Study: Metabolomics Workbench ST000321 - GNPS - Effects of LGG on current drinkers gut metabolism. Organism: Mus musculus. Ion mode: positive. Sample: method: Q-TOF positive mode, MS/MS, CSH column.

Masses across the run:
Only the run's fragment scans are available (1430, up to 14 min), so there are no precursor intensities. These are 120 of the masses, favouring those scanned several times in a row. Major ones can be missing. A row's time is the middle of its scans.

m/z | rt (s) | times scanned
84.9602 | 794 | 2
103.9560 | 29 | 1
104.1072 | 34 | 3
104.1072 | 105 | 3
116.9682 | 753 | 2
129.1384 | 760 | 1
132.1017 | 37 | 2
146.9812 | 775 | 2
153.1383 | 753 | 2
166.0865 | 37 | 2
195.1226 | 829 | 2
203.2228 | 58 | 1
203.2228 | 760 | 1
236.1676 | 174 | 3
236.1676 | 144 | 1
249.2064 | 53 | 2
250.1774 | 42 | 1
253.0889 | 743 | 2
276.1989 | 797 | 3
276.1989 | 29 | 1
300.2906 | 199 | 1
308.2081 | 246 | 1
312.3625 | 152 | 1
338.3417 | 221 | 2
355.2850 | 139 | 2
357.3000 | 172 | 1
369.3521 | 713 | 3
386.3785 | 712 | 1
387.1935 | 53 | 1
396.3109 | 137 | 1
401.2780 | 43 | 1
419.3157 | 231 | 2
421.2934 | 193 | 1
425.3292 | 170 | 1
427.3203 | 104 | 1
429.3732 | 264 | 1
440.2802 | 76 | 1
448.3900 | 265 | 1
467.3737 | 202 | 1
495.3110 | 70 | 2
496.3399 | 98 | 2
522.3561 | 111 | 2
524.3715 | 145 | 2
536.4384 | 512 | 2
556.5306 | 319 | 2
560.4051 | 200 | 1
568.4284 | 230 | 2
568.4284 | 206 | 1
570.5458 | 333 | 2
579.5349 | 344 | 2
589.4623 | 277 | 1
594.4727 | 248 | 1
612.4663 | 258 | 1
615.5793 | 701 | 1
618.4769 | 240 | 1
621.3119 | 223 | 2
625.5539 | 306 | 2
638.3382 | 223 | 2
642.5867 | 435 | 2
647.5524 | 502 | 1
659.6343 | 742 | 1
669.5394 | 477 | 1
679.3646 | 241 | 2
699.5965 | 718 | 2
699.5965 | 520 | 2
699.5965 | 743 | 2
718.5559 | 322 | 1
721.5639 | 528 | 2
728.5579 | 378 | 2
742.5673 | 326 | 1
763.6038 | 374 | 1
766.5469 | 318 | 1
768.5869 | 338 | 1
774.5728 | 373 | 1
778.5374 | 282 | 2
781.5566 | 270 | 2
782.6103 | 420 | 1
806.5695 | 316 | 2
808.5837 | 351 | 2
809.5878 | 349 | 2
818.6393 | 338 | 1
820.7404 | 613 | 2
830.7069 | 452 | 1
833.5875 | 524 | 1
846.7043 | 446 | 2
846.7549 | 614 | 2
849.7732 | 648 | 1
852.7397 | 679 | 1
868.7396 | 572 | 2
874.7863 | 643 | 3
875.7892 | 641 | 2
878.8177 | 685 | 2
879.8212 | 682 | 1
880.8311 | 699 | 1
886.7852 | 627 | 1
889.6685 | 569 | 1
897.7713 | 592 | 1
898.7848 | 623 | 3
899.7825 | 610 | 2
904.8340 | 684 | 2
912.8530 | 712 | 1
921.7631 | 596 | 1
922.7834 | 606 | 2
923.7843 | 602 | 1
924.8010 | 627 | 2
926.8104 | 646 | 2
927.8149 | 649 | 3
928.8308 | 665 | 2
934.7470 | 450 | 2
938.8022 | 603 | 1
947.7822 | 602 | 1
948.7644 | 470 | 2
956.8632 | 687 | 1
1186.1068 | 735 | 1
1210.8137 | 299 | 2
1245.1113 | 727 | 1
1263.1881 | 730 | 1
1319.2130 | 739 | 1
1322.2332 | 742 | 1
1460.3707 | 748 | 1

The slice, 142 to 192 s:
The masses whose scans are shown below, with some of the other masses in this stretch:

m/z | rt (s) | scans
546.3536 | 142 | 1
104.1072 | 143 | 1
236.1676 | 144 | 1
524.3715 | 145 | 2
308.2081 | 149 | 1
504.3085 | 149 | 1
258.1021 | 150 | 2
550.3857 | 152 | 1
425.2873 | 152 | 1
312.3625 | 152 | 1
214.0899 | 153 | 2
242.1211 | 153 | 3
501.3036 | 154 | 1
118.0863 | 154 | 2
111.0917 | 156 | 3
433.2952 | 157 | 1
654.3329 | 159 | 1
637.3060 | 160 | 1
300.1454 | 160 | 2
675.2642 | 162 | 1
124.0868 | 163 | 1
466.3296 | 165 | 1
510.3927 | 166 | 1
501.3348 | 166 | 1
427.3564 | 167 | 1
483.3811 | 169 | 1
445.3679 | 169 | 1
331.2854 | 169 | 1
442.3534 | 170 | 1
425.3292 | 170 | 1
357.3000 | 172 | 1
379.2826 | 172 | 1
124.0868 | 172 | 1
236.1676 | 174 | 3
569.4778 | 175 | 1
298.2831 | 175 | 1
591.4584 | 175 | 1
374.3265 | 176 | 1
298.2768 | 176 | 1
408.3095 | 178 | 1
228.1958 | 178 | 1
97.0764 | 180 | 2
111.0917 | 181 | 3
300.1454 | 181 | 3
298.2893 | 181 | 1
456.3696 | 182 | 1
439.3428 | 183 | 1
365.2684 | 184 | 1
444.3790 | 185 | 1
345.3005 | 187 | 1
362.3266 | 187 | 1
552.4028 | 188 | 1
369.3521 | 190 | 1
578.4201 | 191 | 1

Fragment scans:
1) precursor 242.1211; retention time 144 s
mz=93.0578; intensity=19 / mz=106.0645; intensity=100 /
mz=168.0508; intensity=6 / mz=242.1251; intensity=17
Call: Likely formula C12H19NO2S ([M+H]+, ion C12H20NO2S+). A better scan would help confirm this.
Peaks: m/z 93.0578 C6H7N+•; m/z 106.0645 C7H8N+

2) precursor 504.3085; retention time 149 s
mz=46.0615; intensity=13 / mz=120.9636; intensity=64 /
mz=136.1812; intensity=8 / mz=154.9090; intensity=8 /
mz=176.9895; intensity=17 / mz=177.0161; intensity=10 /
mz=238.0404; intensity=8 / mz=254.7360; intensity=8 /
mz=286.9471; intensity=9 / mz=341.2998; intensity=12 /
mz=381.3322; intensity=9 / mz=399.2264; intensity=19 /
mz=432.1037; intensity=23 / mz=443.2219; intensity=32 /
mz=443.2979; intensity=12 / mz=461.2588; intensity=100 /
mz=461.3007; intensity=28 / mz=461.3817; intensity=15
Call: Best ion formula, uncertain: C23H48NNaO7P+. A better scan would help confirm this. Much of the strong signal is not assigned to this ion.

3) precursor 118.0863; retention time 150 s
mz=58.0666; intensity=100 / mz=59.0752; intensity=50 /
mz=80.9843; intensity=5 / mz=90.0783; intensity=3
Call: Composition C5H12NO2+; not identified further.

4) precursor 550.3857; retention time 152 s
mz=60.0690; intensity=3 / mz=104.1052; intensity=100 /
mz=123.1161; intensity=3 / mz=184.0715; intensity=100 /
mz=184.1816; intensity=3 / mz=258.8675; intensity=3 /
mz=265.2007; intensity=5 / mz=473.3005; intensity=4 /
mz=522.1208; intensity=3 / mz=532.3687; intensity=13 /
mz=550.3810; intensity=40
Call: LPC 20:1, C28H56NO7P, [M+H]+; lysophosphatidylcholine by its class-specific fragments.
Peaks: m/z 550.3810 precursor

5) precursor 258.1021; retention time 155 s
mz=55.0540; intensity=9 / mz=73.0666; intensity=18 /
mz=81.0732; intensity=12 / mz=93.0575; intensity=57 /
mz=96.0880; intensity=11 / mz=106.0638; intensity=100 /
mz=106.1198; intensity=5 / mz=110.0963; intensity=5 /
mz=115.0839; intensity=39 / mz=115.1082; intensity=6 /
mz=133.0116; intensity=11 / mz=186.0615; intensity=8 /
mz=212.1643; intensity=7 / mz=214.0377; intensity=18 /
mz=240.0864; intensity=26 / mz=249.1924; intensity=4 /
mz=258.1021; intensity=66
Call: Low-mass fragments fit 110.0963 C7H12N+, 55.0540 C4H7+. No confident formula. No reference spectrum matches.

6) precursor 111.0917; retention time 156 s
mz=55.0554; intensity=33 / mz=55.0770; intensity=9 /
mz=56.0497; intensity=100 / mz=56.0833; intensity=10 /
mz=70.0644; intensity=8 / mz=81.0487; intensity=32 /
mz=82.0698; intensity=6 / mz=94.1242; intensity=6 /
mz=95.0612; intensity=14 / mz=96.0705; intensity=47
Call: Composition C6H11N2+; not identified further.

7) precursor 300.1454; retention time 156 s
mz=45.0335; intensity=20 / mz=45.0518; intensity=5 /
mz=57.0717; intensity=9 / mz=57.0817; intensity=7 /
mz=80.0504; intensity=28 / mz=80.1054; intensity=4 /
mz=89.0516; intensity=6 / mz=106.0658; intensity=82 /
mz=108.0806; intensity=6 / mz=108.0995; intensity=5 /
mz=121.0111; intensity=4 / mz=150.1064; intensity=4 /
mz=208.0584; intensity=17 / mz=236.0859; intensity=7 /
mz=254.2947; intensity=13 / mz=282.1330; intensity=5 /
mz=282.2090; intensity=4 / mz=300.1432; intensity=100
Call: Low-mass fragments fit 108.0806 C7H10N+, 45.0335 C2H5O+. No confident formula. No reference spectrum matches.

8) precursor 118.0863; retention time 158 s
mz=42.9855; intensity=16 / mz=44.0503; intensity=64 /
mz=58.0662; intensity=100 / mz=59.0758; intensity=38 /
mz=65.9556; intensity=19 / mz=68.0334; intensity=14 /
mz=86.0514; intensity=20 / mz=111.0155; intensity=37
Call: Composition C5H12NO2+; not identified further.

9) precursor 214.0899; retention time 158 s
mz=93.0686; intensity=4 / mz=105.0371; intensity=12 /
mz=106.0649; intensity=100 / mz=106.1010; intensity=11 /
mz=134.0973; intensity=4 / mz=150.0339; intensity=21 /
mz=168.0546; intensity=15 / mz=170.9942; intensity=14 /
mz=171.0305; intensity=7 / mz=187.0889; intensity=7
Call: Likely formula C10H15NO2S ([M+H]+, ion C10H16NO2S+).
Chance of each structure for C10H15NO2S [M+H]+: CC1(C)C2CCC13CS(=O)(=O)N=C3C2, p=0.10; other, p=0.90
Peaks: m/z 93.0686 C7H9+; m/z 105.0371 C4H9OS+; m/z 106.0649 C7H8N+

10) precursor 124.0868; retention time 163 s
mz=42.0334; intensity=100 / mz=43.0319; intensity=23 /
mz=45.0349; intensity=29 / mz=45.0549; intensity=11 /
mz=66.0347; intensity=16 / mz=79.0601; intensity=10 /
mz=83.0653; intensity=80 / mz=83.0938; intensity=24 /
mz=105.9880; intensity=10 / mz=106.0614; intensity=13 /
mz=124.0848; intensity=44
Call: Likely formula C6H9N3 ([M+H]+, ion C6H10N3+). Much of the strong signal is not assigned to this ion.

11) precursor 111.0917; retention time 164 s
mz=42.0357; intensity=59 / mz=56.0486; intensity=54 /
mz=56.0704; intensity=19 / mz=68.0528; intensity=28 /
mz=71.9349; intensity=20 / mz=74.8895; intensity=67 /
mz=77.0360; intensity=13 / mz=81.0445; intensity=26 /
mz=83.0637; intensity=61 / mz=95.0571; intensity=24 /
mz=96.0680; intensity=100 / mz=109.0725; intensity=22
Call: Composition C6H11N2+; not identified further. Much of the strong signal is not assigned to this ion.

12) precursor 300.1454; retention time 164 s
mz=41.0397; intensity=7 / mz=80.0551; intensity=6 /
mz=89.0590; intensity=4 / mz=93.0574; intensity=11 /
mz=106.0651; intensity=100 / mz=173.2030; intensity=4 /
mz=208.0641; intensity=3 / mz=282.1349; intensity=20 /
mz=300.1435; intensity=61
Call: Low-mass fragments fit 106.0651 C7H8N+. Formula candidates: C14H22NO6+ 0.42. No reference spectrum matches.

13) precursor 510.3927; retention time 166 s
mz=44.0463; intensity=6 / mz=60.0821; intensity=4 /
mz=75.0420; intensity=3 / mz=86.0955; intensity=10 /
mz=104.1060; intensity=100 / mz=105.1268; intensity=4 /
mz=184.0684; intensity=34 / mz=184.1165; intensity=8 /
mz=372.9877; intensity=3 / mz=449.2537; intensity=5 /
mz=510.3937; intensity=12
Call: Low-mass fragments fit 104.1060 C5H14NO+, 86.0955 C5H12N+. Possible markers: 104.1060 (choline). No confident formula. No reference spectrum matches.

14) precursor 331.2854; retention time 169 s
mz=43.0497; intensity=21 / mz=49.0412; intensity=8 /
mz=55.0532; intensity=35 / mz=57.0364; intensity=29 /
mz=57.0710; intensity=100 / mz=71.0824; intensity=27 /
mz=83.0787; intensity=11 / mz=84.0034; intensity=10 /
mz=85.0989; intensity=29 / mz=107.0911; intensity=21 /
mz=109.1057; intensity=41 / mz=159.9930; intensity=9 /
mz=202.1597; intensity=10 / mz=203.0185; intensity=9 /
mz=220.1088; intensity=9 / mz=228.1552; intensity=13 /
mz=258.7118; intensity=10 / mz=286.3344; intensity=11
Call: Best ion formula, uncertain: C19H39O4+. Much of the strong signal is not assigned to this ion.

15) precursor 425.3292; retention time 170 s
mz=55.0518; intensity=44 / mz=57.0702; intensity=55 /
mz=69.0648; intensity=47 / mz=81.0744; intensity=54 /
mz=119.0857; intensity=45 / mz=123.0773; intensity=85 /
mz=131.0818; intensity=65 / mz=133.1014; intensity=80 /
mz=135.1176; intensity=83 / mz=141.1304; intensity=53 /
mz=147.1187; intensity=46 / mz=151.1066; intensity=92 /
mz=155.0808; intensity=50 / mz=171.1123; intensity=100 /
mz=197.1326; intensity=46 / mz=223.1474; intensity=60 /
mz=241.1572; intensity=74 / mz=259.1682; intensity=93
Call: Low-mass fragments fit 171.1123 C8H15N2O2+, 155.0808 C7H11N2O2+, 151.1066 C5H15N2O3+, 57.0702 C4H9+. No confident formula. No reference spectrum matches.

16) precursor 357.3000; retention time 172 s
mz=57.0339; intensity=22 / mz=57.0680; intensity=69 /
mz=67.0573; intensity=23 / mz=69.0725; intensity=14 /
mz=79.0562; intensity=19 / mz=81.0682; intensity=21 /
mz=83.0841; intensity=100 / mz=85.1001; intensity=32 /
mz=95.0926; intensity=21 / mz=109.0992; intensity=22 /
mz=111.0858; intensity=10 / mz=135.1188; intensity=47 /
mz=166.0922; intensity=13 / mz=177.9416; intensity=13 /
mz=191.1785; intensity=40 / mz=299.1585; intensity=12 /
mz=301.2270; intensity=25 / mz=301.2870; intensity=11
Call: Likely formula C21H40O4 ([M+H]+, ion C21H41O4+). Much of the strong signal is not assigned to this ion.

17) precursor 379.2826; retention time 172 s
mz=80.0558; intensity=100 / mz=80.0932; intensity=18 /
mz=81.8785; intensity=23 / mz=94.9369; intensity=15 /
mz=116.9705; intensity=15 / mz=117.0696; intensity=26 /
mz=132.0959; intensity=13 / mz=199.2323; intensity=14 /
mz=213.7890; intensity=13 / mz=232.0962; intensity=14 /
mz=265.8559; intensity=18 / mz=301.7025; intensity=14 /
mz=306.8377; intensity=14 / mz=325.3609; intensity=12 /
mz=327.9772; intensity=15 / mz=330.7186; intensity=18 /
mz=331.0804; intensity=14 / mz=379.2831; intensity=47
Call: Comes out with scan 16, and the two masses fit one molecule, C21H40O4, as [M+H]+ there and [M+Na]+ here. That would make the ion C21H40NaO4+.

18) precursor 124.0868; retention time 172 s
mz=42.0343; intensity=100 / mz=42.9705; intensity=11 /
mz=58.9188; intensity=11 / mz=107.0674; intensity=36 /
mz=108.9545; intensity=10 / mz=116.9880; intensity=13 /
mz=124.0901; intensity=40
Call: Likely formula C6H9N3 ([M+H]+, ion C6H10N3+).
Chance of each structure for C6H9N3 [M+H]+: benzene-1,3,5-triamine, Nc1cc(N)cc(N)c1, p=0.28; 2-amino-4,6-dimethylpyrimidine, Cc1cc(C)nc(N)n1, p=0.04; benzene-1,2,4-triamine, Nc1ccc(N)c(N)c1, p=0.03; other, p=0.65
Peaks: m/z 42.0343 C2H4N+ loss of C4H6N2

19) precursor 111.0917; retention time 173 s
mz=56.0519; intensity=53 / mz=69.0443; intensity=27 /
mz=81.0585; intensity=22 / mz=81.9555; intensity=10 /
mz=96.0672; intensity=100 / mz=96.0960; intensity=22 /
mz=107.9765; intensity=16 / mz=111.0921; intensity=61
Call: Composition C6H11N2+; not identified further.
Peaks: m/z 69.0443 C3H5N2+ loss of C3H6; m/z 111.0921 precursor

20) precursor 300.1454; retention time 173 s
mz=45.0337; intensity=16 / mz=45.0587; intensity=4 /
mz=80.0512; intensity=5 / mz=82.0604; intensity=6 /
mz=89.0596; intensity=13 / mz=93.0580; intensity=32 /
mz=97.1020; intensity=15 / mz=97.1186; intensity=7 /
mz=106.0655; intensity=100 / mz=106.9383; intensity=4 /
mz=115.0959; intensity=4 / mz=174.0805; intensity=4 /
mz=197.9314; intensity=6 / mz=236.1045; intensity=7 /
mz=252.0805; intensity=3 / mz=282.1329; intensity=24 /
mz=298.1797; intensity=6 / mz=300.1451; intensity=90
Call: Losses from the precursor: H2O to 282.1329. Low-mass fragments fit 89.0596 C4H9O2+, 45.0337 C2H5O+. No confident formula. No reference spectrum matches.

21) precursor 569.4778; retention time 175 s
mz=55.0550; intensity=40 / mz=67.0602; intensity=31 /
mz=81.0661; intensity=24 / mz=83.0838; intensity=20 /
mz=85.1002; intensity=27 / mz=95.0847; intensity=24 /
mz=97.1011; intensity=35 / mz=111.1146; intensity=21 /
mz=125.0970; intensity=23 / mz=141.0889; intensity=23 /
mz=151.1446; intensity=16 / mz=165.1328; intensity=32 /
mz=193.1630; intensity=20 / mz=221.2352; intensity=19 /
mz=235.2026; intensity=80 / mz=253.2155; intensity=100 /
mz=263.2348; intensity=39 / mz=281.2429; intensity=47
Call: Best ion formula, uncertain: C34H65O6+. Much of the strong signal is not assigned to this ion.

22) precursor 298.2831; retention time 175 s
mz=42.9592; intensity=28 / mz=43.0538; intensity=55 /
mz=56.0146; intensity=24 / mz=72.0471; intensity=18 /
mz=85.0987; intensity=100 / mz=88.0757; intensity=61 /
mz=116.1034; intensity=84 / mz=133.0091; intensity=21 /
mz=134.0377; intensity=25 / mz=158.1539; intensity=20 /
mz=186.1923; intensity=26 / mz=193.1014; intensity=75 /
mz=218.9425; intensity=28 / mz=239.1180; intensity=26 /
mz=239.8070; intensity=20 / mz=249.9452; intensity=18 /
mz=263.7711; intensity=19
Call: Low-mass fragments fit 88.0757 C4H10NO+, 43.0538 C3H7+. No confident formula. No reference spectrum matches.

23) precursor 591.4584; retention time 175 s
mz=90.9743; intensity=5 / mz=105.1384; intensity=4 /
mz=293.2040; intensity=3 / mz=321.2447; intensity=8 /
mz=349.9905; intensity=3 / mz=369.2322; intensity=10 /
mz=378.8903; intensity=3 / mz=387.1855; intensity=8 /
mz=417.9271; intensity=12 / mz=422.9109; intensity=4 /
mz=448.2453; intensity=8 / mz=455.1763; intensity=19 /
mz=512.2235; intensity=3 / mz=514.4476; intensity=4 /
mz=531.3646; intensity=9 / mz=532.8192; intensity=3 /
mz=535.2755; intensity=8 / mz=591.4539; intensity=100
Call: Best ion formula, uncertain: C34H64NaO6+. Another ion of the same compound would help confirm this.

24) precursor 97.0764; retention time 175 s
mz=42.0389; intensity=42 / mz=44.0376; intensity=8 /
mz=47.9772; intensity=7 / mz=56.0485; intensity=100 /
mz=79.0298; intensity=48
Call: Composition C5H9N2+; not identified further. A better scan would help confirm this.
Peaks: m/z 56.0485 C3H6N+ loss of C2H3N

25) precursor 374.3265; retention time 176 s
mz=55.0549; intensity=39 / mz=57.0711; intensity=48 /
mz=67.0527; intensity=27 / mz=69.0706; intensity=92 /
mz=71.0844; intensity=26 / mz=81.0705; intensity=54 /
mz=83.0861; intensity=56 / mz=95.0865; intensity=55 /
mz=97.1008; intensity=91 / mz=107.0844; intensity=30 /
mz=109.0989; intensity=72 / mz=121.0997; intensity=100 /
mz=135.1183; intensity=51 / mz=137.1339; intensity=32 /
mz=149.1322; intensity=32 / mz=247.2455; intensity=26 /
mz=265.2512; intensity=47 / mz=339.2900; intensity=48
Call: Appears at about the same time as scan 16, and the two masses fit one molecule, C21H40O4, as [M+H]+ there and [M+NH4]+ here. That would make the ion C21H44NO4+.
Peaks: m/z 55.0549 C4H7+; m/z 69.0706 C5H9+; m/z 71.0844 C5H11+; m/z 81.0705 C6H9+; m/z 83.0861 C6H11+; m/z 97.1008 C7H13+; m/z 107.0844 C8H11+; m/z 121.0997 C9H13+; m/z 149.1322 C11H17+; m/z 265.2512 C18H33O+

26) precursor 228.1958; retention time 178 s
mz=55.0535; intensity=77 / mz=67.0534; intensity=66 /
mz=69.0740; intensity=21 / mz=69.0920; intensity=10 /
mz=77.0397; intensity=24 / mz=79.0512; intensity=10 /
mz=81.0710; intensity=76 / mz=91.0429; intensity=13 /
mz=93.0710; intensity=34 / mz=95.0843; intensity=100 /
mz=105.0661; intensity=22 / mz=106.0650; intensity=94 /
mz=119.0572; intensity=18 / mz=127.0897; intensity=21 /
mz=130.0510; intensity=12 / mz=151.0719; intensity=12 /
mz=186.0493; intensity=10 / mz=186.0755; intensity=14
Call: Composition C13H26NO2+; not identified further.
Chance of each structure for C13H22O2 [M+NH4]+: Neryl propionate, CCC(=O)OCC=C(C)CCC=C(C)C, p=0.22; other, p=0.78
Peaks: m/z 55.0535 C4H7+; m/z 67.0534 C5H7+; m/z 95.0843 C7H11+; m/z 106.0650 C7H8N+

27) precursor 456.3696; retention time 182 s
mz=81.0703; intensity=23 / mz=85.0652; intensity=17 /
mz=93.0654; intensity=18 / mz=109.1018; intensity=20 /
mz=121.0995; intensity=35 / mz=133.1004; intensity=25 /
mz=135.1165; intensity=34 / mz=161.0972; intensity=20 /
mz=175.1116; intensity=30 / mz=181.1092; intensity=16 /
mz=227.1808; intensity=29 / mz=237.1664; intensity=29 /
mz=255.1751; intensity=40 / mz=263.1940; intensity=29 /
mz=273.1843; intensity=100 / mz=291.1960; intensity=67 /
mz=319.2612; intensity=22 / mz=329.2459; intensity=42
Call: Low-mass fragments fit 135.1165 C10H15+, 133.1004 C10H13+. No confident formula. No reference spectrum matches.

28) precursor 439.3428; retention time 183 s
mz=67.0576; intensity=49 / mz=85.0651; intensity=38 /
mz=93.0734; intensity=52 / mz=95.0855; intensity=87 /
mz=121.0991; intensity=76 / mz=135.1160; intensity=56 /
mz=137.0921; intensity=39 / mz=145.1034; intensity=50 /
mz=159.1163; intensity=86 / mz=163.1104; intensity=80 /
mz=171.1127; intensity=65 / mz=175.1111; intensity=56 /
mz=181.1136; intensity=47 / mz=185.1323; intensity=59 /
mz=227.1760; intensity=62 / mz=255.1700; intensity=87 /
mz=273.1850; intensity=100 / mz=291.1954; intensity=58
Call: Low-mass fragments fit 159.1163 C12H15+, 135.1160 C10H15+, 95.0855 C7H11+. No confident formula. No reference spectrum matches.

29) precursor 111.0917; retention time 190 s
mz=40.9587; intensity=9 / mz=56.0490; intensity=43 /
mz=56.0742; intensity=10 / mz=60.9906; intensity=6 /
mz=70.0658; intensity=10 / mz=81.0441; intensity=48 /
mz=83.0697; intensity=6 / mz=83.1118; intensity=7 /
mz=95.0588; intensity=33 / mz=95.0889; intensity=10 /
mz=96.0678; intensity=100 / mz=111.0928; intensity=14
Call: Composition C6H11N2+; not identified further. Class: Azoles.
Peaks: m/z 56.0490 C3H6N+ loss of C3H5N; m/z 70.0658 C4H8N+ loss of C2H3N; m/z 81.0441 C4H5N2+ loss of C2H6

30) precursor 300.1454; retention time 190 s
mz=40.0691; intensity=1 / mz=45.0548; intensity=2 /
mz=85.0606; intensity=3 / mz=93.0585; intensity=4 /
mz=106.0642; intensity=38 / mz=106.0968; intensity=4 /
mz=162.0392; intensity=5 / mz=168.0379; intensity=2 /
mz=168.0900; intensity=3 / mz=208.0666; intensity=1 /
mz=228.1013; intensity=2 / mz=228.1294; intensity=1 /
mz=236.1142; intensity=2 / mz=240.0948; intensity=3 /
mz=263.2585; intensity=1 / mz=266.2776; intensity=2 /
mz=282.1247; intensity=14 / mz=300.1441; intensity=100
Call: Low-mass fragments fit 106.0968 C3H12N3O+, 106.0642 C7H8N+. No confident formula. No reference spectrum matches.

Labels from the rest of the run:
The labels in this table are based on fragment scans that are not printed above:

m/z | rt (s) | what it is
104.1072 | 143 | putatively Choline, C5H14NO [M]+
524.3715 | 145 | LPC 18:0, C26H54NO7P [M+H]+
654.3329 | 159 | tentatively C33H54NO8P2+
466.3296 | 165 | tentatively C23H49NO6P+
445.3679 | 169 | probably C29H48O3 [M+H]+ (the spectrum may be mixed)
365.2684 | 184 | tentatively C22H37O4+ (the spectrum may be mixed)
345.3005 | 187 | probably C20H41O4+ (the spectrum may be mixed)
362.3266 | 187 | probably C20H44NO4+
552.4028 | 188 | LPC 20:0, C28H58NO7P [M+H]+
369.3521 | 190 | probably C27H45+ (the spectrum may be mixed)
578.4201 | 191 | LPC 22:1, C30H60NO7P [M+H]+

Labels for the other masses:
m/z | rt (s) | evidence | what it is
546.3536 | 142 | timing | probably [M+Na]+ of the molecule that gives 524.3715 (LPC 18:0)
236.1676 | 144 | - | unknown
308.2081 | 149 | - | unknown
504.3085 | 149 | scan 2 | tentatively C23H48NNaO7P+ (the spectrum may be mixed)
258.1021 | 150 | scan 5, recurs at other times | unknown (perhaps background, or a peak's tail)
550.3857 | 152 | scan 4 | LPC 20:1, C28H56NO7P [M+H]+
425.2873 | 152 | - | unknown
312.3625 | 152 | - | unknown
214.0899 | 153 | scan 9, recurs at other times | probably C10H15NO2S [M+H]+ (perhaps background, or a peak's tail)
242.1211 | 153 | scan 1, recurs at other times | probably C12H19NO2S [M+H]+ (perhaps background, or a peak's tail)
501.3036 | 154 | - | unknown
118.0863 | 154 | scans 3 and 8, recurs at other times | probably C5H12NO2+ (perhaps background, or a peak's tail)
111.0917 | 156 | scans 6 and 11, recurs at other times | probably C6H11N2+ (perhaps background, or a peak's tail)
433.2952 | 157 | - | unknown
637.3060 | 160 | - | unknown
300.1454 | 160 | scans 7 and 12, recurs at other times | unknown (perhaps background, or a peak's tail)
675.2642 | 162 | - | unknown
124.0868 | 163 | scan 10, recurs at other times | probably C6H9N3 [M+H]+ (the spectrum may be mixed) (perhaps background, or a peak's tail)
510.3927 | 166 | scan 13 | unknown
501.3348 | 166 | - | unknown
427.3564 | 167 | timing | probably [M+H-H2O]+ of the molecule that gives 445.3679 (C29H48O3)
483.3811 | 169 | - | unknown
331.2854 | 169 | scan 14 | tentatively C19H39O4+ (the spectrum may be mixed)
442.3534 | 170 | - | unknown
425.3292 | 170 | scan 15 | unknown
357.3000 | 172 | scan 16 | probably C21H40O4 [M+H]+ (the spectrum may be mixed)
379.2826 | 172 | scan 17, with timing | probably [M+Na]+ of the molecule that gives 357.3000 (C21H40O4)
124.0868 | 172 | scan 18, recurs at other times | probably C6H9N3 [M+H]+ (perhaps background, or a peak's tail)
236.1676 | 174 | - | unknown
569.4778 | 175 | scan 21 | tentatively C34H65O6+ (the spectrum may be mixed)
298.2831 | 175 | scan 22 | unknown
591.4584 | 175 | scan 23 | tentatively C34H64NaO6+
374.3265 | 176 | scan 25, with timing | probably [M+NH4]+ of the molecule that gives 357.3000 (C21H40O4)
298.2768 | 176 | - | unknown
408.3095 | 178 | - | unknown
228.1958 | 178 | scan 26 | C13H26NO2+
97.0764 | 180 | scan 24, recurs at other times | probably C5H9N2+ (perhaps background, or a peak's tail)
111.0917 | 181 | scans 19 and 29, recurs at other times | C6H11N2+ (perhaps background, or a peak's tail)
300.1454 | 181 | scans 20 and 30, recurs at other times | unknown (perhaps background, or a peak's tail)
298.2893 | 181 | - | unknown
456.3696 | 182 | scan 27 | unknown
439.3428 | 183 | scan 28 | unknown
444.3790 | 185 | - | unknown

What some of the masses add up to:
- At 145 s, 2 masses probably come from one molecule, LPC 18:0 (C26H54NO7P): 524.3715 [M+H]+ and 546.3536 [M+Na]+.
- At 169 s, 2 masses probably come from one molecule, C29H48O3: 445.3679 [M+H]+ and 427.3564 [M+H-H2O]+.
- At 172 s, 3 masses probably come from one molecule, C21H40O4: 357.3000 [M+H]+, 379.2826 [M+Na]+ and 374.3265 [M+NH4]+.